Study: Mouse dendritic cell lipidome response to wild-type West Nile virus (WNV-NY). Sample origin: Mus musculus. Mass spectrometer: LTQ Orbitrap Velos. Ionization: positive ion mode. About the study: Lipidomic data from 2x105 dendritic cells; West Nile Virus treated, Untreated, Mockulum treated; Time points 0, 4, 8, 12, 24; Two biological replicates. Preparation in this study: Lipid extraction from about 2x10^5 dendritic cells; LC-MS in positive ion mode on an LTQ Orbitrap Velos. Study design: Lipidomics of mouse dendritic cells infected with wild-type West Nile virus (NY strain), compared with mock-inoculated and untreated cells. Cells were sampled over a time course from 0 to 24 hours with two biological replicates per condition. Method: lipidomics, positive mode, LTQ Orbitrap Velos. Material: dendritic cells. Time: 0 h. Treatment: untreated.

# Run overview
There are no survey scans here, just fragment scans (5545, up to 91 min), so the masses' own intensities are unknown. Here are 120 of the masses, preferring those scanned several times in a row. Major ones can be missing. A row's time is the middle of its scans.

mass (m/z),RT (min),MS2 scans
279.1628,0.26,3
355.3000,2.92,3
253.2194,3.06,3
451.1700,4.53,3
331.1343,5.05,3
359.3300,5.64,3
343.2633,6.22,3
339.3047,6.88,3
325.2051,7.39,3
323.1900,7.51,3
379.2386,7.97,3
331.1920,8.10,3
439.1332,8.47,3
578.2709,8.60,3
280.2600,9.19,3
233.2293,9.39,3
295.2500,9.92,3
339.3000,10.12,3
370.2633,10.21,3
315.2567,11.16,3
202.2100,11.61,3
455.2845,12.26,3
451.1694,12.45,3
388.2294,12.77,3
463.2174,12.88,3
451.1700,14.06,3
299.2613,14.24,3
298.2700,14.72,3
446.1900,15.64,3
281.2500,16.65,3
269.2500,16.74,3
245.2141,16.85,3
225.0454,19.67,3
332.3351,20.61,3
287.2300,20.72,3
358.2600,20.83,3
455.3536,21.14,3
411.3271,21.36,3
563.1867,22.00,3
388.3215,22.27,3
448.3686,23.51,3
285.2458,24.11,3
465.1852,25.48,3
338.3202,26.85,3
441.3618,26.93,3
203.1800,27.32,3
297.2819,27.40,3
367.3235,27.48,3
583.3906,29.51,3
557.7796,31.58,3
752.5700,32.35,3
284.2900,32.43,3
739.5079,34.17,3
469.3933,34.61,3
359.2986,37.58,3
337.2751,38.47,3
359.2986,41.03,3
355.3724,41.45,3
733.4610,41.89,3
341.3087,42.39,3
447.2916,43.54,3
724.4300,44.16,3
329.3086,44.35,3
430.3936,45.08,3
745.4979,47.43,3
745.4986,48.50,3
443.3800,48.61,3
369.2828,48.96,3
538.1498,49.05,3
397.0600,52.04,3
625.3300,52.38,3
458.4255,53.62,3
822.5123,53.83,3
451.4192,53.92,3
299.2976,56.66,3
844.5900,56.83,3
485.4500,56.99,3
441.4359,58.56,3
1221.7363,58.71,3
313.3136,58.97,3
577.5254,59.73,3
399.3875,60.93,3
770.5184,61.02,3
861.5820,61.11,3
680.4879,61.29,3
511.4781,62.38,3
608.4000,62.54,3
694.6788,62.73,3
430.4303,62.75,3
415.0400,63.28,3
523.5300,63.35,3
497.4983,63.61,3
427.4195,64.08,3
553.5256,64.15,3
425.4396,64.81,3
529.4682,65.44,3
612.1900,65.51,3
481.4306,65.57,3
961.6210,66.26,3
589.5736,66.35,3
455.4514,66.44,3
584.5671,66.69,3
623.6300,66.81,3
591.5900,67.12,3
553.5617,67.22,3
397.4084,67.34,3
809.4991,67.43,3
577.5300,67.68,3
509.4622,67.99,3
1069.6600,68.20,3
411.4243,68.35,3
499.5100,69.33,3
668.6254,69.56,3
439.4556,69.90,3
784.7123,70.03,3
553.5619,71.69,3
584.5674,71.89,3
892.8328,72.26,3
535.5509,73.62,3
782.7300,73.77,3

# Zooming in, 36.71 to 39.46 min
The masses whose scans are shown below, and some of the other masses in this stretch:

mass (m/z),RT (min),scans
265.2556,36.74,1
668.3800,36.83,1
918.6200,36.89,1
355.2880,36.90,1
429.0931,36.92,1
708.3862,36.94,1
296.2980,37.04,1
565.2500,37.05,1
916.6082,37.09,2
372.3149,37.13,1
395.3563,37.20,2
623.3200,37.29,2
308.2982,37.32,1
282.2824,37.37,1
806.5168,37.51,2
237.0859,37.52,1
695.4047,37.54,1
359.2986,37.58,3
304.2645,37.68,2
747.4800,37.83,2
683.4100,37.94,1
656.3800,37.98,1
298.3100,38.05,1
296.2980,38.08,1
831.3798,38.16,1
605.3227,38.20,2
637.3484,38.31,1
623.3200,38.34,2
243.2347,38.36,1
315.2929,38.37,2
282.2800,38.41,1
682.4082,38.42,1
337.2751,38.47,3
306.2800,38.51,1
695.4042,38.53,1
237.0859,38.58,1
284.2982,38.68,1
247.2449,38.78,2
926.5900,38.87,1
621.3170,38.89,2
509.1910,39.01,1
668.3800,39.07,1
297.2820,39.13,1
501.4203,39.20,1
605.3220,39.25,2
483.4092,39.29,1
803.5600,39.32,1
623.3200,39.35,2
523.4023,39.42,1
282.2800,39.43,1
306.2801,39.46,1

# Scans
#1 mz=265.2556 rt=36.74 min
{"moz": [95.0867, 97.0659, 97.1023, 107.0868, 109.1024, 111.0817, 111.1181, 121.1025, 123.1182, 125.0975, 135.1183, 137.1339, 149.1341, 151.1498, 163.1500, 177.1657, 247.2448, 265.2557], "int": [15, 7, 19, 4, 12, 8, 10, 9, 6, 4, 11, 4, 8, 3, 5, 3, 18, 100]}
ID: Ion formula probably C18H33O+.
Peaks:
95.0867 = C7H11+
97.0659 = C6H9O+
97.1023 = C7H13+
107.0868 = C8H11+
109.1024 = C8H13+
111.0817 = C7H11O+
111.1181 = C8H15+
121.1025 = C9H13+
123.1182 = C9H15+
125.0975 = C8H13O+
135.1183 = C10H15+
137.1339 = C10H17+
149.1341 = C11H17+
151.1498 = C11H19+
163.1500 = C12H19+
177.1657 = C13H21+
247.2448 = C18H31+
265.2557 = precursor

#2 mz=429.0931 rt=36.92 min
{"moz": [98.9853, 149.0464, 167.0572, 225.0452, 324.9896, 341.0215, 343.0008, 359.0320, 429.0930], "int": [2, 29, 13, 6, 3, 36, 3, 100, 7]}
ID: Reads as siloxane background ion.

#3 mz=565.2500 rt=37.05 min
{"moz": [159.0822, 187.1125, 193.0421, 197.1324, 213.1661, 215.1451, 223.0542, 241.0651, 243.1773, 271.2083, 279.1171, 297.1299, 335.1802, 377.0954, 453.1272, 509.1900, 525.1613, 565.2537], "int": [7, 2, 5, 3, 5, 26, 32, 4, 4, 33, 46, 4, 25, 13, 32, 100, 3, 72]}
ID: Ion formula probably C29H43O7P2+.
Peaks:
159.0822 = C11H11O+
213.1661 = C16H21+
215.1451 = C15H19O+
243.1773 = C17H23O+
271.2083 = C19H27O+
377.0954 = C15H23O7P2+
453.1272 = C21H27O7P2+
509.1900 = C25H35O7P2+
565.2537 = precursor

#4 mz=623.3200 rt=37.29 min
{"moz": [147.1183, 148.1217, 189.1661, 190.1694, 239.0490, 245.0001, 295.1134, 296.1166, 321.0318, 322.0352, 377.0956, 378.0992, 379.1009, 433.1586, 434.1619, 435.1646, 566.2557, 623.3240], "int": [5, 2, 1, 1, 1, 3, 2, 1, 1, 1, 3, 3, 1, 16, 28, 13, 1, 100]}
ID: Ion formula probably C33H51O7P2+. The selected precursor is its M+2 isotope peak.

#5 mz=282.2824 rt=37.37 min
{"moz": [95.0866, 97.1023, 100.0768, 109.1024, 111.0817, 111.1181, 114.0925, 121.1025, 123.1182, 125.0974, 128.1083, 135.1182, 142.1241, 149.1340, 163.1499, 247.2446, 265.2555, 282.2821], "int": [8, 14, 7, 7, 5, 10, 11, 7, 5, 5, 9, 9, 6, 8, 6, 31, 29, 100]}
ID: Probably FA 18:1 amide, C18H35NO, as [M+H]+.
Peaks:
95.0866 = C7H11+
97.1023 = C7H13+
100.0768 = C5H10NO+
109.1024 = C8H13+
111.0817 = C7H11O+
111.1181 = C8H15+
114.0925 = C6H12NO+
121.1025 = C9H13+
123.1182 = C9H15+
125.0974 = C8H13O+
128.1083 = C7H14NO+
135.1182 = C10H15+
142.1241 = C8H16NO+
149.1340 = C11H17+
247.2446 = C18H31+
265.2555 = C18H33O+
282.2821 = precursor

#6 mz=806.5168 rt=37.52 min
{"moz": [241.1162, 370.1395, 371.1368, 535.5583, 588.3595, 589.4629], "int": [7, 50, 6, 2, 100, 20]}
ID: Likely formula C48H69N3O6 ([M+Na]+, ion C48H69N3NaO6+). This scan alone may not settle the call.
Peaks:
241.1162 = C9H18N2NaO4+
588.3595 = C37H47N3NaO2+

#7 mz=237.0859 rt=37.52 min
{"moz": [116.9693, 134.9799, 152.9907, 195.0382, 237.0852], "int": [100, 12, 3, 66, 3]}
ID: Reads as calcium adduct ion (CaC8H21O3S+). This scan alone may not settle the call.

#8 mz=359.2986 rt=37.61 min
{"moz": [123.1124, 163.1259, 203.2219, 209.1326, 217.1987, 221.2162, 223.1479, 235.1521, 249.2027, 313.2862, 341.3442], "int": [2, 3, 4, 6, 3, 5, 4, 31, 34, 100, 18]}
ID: Ion formula C24H39O2+; adduct and structure open. This scan alone may not settle the call.

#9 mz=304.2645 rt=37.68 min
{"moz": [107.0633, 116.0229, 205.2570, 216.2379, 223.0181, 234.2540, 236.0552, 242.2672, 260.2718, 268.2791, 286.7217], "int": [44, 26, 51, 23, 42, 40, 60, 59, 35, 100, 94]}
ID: Ion formula probably C18H35NNaO+. Another ion of the same compound would help confirm this.

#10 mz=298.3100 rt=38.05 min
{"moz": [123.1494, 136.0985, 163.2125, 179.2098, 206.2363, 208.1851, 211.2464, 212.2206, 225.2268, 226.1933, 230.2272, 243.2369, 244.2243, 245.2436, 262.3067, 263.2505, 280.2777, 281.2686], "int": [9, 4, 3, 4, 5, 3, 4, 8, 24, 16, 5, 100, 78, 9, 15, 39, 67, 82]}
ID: Ion formula probably C19H40NO+.

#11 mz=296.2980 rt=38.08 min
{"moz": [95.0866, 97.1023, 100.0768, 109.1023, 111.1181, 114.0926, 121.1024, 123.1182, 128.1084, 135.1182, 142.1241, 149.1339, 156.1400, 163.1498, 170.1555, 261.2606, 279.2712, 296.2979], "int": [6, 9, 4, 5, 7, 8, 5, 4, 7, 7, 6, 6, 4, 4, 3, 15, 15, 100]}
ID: Likely formula C19H37NO ([M+H]+, ion C19H38NO+).
Peaks:
95.0866 = C7H11+
97.1023 = C7H13+
100.0768 = C5H10NO+
109.1023 = C8H13+
111.1181 = C8H15+
114.0926 = C6H12NO+
121.1024 = C9H13+
123.1182 = C9H15+
128.1084 = C7H14NO+
135.1182 = C10H15+
142.1241 = C8H16NO+
149.1339 = C11H17+
156.1400 = C9H18NO+
170.1555 = C10H20NO+
261.2606 = C19H33+
279.2712 = C19H35O+
296.2979 = precursor

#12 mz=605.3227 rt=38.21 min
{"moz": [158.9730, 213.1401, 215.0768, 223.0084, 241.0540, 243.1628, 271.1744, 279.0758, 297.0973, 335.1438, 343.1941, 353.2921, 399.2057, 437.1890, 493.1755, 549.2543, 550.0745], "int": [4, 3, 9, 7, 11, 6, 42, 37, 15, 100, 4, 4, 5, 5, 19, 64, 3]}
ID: Ion formula C33H51O6P2+; adduct and structure open. This scan alone may not settle the call.
Peaks:
549.2543 = C29H43O6P2+

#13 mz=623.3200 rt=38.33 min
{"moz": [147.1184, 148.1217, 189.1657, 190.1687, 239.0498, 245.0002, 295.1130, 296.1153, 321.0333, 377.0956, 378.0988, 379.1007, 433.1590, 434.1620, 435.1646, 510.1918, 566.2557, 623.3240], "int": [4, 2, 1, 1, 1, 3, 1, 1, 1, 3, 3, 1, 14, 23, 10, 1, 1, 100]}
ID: Ion formula probably C33H51O7P2+. The selected precursor is its M+2 isotope peak.

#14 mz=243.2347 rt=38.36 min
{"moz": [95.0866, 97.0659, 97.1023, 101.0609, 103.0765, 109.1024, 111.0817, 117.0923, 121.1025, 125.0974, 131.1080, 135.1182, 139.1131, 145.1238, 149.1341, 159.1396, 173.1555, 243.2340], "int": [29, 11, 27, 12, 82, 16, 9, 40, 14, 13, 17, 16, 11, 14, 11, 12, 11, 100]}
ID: Likely formula C15H30O2 ([M+H]+, ion C15H31O2+).
Peaks:
95.0866 = C7H11+
97.0659 = C6H9O+
97.1023 = C7H13+
101.0609 = C5H9O2+
103.0765 = C5H11O2+
109.1024 = C8H13+
111.0817 = C7H11O+
117.0923 = C6H13O2+
121.1025 = C9H13+
125.0974 = C8H13O+
131.1080 = C7H15O2+
145.1238 = C8H17O2+
159.1396 = C9H19O2+
173.1555 = C10H21O2+
243.2340 = precursor

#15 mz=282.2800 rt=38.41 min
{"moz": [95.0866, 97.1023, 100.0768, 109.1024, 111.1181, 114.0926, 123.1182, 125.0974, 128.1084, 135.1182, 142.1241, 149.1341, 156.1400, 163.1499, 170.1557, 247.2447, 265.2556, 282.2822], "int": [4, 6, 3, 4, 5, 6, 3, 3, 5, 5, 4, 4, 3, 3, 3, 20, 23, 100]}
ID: Tentatively the lipid FA 18:1 amide (C18H35NO, [M+H]+).
Peaks:
95.0866 = C7H11+
97.1023 = C7H13+
100.0768 = C5H10NO+
109.1024 = C8H13+
111.1181 = C8H15+
114.0926 = C6H12NO+
123.1182 = C9H15+
125.0974 = C8H13O+
128.1084 = C7H14NO+
135.1182 = C10H15+
142.1241 = C8H16NO+
149.1341 = C11H17+
156.1400 = C9H18NO+
170.1557 = C10H20NO+
247.2447 = C18H31+
265.2556 = C18H33O+
282.2822 = precursor

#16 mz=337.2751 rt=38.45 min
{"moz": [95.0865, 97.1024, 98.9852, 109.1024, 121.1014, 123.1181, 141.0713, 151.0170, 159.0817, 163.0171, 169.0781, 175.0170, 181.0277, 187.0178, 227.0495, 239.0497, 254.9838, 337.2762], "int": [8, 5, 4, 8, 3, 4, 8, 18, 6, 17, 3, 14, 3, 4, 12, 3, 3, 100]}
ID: Ion formula probably C21H37O3+.

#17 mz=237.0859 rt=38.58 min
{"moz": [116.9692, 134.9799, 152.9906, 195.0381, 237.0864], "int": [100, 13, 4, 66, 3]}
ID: Reads as calcium adduct ion (CaC8H21O3S+). This scan alone may not settle the call.

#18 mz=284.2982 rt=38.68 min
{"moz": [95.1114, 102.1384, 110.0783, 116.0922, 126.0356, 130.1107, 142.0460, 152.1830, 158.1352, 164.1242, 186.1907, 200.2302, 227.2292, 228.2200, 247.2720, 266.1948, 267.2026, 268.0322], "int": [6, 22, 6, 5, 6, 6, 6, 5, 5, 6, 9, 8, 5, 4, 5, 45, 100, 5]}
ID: Ion formula probably C18H38NO+. This scan alone may not settle the call.

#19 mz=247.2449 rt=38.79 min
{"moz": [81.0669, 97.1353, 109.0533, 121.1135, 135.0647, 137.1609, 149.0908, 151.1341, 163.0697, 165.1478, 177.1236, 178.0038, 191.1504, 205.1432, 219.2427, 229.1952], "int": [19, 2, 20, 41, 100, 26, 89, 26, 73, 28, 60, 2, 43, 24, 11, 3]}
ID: Ion formula C18H31+; adduct and structure open. This scan alone may not settle the call. Much of the strong signal is not assigned to this ion.

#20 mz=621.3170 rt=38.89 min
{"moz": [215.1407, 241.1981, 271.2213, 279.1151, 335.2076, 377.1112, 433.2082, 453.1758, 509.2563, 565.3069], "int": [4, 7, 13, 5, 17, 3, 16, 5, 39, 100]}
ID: Ion formula C33H51O7P2+; adduct and structure open. This scan alone may not settle the call.

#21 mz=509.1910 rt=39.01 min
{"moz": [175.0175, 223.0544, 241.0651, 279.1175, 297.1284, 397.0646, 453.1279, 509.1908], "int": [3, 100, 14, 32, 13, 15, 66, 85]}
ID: Reads as metal adduct ion.

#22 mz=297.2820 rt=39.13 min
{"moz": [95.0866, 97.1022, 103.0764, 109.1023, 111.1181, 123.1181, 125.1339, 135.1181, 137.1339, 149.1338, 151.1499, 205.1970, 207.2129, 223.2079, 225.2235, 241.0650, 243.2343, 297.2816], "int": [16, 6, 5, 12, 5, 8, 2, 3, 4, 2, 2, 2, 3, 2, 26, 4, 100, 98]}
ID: Ion formula probably C19H37O2+.
Ranked candidates for C19H36O2 [M+H]+:
cyclobutyl pentadecanoate, CCCCCCCCCCCCCCC(=O)OC1CCC1 (0.14)
none of these (0.86)
Peaks:
95.0866 = C7H11+
97.1022 = C7H13+
103.0764 = C5H11O2+
109.1023 = C8H13+
111.1181 = C8H15+
123.1181 = C9H15+
137.1339 = C10H17+
225.2235 = C15H29O+
243.2343 = C15H31O2+
297.2816 = precursor

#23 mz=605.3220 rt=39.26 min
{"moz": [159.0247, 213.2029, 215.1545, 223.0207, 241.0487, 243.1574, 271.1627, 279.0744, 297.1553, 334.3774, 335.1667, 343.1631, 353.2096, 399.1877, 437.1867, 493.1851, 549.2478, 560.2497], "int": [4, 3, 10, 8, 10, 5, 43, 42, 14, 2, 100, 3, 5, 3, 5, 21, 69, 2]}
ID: Likely Bis (2,4-di-tert-butylphenyl) pentaerythritol diphosphite, CC(C)(C)c1ccc(OP2OCC3(CO2)COP(Oc2ccc(C(C)(C)C)cc2C(C)(C)C)OC3)c(C(C)(C)C)c1 (C33H50O6P2, [M+H]+). This scan alone may not settle the call.
Ranked candidates for C33H50O6P2 [M+H]+:
Bis (2,4-di-tert-butylphenyl) pentaerythritol diphosphite, CC(C)(C)c1ccc(OP2OCC3(CO2)COP(Oc2ccc(C(C)(C)C)cc2C(C)(C)C)OC3)c(C(C)(C)C)c1 (0.73)
none of these (0.27)

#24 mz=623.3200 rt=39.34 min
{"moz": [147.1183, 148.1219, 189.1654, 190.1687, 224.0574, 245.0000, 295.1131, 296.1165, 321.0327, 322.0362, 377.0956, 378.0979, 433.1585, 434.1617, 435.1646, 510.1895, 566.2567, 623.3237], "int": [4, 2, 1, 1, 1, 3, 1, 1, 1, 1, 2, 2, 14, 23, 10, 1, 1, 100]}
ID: Ion formula probably C33H51O7P2+. The selected precursor is its M+2 isotope peak.

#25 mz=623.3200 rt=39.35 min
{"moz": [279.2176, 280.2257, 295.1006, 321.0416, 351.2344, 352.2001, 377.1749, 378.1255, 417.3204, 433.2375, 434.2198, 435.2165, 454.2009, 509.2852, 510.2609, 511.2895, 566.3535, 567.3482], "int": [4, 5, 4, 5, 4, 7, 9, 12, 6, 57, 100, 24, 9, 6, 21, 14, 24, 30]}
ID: Ion formula probably C33H51O7P2+. The selected precursor is its M+2 isotope peak.

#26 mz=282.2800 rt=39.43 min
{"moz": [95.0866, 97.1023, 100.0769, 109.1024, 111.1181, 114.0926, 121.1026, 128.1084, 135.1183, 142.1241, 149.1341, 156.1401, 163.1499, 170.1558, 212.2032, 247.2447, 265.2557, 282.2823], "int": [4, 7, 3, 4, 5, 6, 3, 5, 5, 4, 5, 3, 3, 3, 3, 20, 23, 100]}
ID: Tentatively the lipid FA 18:1 amide (C18H35NO, [M+H]+).
Peaks:
95.0866 = C7H11+
97.1023 = C7H13+
100.0769 = C5H10NO+
109.1024 = C8H13+
111.1181 = C8H15+
114.0926 = C6H12NO+
121.1026 = C9H13+
128.1084 = C7H14NO+
135.1183 = C10H15+
142.1241 = C8H16NO+
149.1341 = C11H17+
156.1401 = C9H18NO+
170.1558 = C10H20NO+
212.2032 = C13H26NO+
247.2447 = C18H31+
265.2557 = C18H33O+
282.2823 = precursor

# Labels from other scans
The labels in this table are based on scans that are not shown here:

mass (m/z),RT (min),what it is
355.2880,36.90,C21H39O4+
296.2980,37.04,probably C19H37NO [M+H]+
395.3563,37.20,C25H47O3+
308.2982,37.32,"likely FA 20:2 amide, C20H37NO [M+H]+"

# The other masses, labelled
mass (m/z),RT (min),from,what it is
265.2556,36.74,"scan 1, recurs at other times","tentatively C18H33O+ (perhaps background, or a peak's tail)"
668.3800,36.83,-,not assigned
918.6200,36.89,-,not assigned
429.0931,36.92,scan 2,probably a siloxane background ion
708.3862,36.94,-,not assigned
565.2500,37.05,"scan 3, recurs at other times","tentatively C29H43O7P2+ (perhaps background, or a peak's tail)"
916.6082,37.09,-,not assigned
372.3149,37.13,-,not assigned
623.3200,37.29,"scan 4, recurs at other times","perhaps an isotope peak of C33H51O7P2+ (perhaps background, or a peak's tail)"
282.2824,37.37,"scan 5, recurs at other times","likely FA 18:1 amide, C18H35NO [M+H]+, usually a lab contaminant (perhaps background, or a peak's tail)"
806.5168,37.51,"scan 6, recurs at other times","probably C48H69N3O6 [M+Na]+ (perhaps background, or a peak's tail)"
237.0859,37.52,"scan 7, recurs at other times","probably a calcium adduct ion (perhaps background, or a peak's tail)"
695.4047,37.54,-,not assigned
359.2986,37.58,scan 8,probably C24H39O2+
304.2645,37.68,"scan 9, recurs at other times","tentatively C18H35NNaO+ (perhaps background, or a peak's tail)"
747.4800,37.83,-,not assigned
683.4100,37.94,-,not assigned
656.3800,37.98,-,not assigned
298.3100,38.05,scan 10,tentatively C19H40NO+
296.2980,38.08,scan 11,probably C19H37NO [M+H]+
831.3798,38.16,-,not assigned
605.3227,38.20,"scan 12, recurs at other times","probably C33H51O6P2+ (perhaps background, or a peak's tail)"
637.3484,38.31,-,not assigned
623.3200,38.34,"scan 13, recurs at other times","perhaps an isotope peak of C33H51O7P2+ (perhaps background, or a peak's tail)"
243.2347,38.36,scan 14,probably C15H30O2 [M+H]+
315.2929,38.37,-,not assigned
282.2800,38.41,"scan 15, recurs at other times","tentatively FA 18:1 amide, C18H35NO [M+H]+, usually a lab contaminant (perhaps background, or a peak's tail)"
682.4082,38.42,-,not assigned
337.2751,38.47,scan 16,tentatively C21H37O3+
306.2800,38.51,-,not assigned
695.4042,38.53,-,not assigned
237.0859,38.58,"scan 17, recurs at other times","probably a calcium adduct ion (perhaps background, or a peak's tail)"
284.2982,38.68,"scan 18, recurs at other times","tentatively C18H38NO+ (perhaps background, or a peak's tail)"
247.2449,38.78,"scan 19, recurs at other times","probably C18H31+ (the spectrum may be mixed) (perhaps background, or a peak's tail)"
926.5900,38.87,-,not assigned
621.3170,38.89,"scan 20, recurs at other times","probably C33H51O7P2+ (perhaps background, or a peak's tail)"
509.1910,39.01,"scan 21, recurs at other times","probably a metal adduct ion (perhaps background, or a peak's tail)"
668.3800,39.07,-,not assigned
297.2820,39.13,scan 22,tentatively C19H37O2+
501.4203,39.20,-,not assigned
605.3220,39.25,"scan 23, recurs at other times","likely Bis (2,4-di-tert-butylphenyl) pentaerythritol diphosphite, C33H50O6P2 [M+H]+, usually a lab contaminant (perhaps background, or a peak's tail)"
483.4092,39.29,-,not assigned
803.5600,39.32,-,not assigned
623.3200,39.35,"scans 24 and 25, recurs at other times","perhaps an isotope peak of C33H51O7P2+ (perhaps background, or a peak's tail)"
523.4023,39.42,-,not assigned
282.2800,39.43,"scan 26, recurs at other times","tentatively FA 18:1 amide, C18H35NO [M+H]+, usually a lab contaminant (perhaps background, or a peak's tail)"
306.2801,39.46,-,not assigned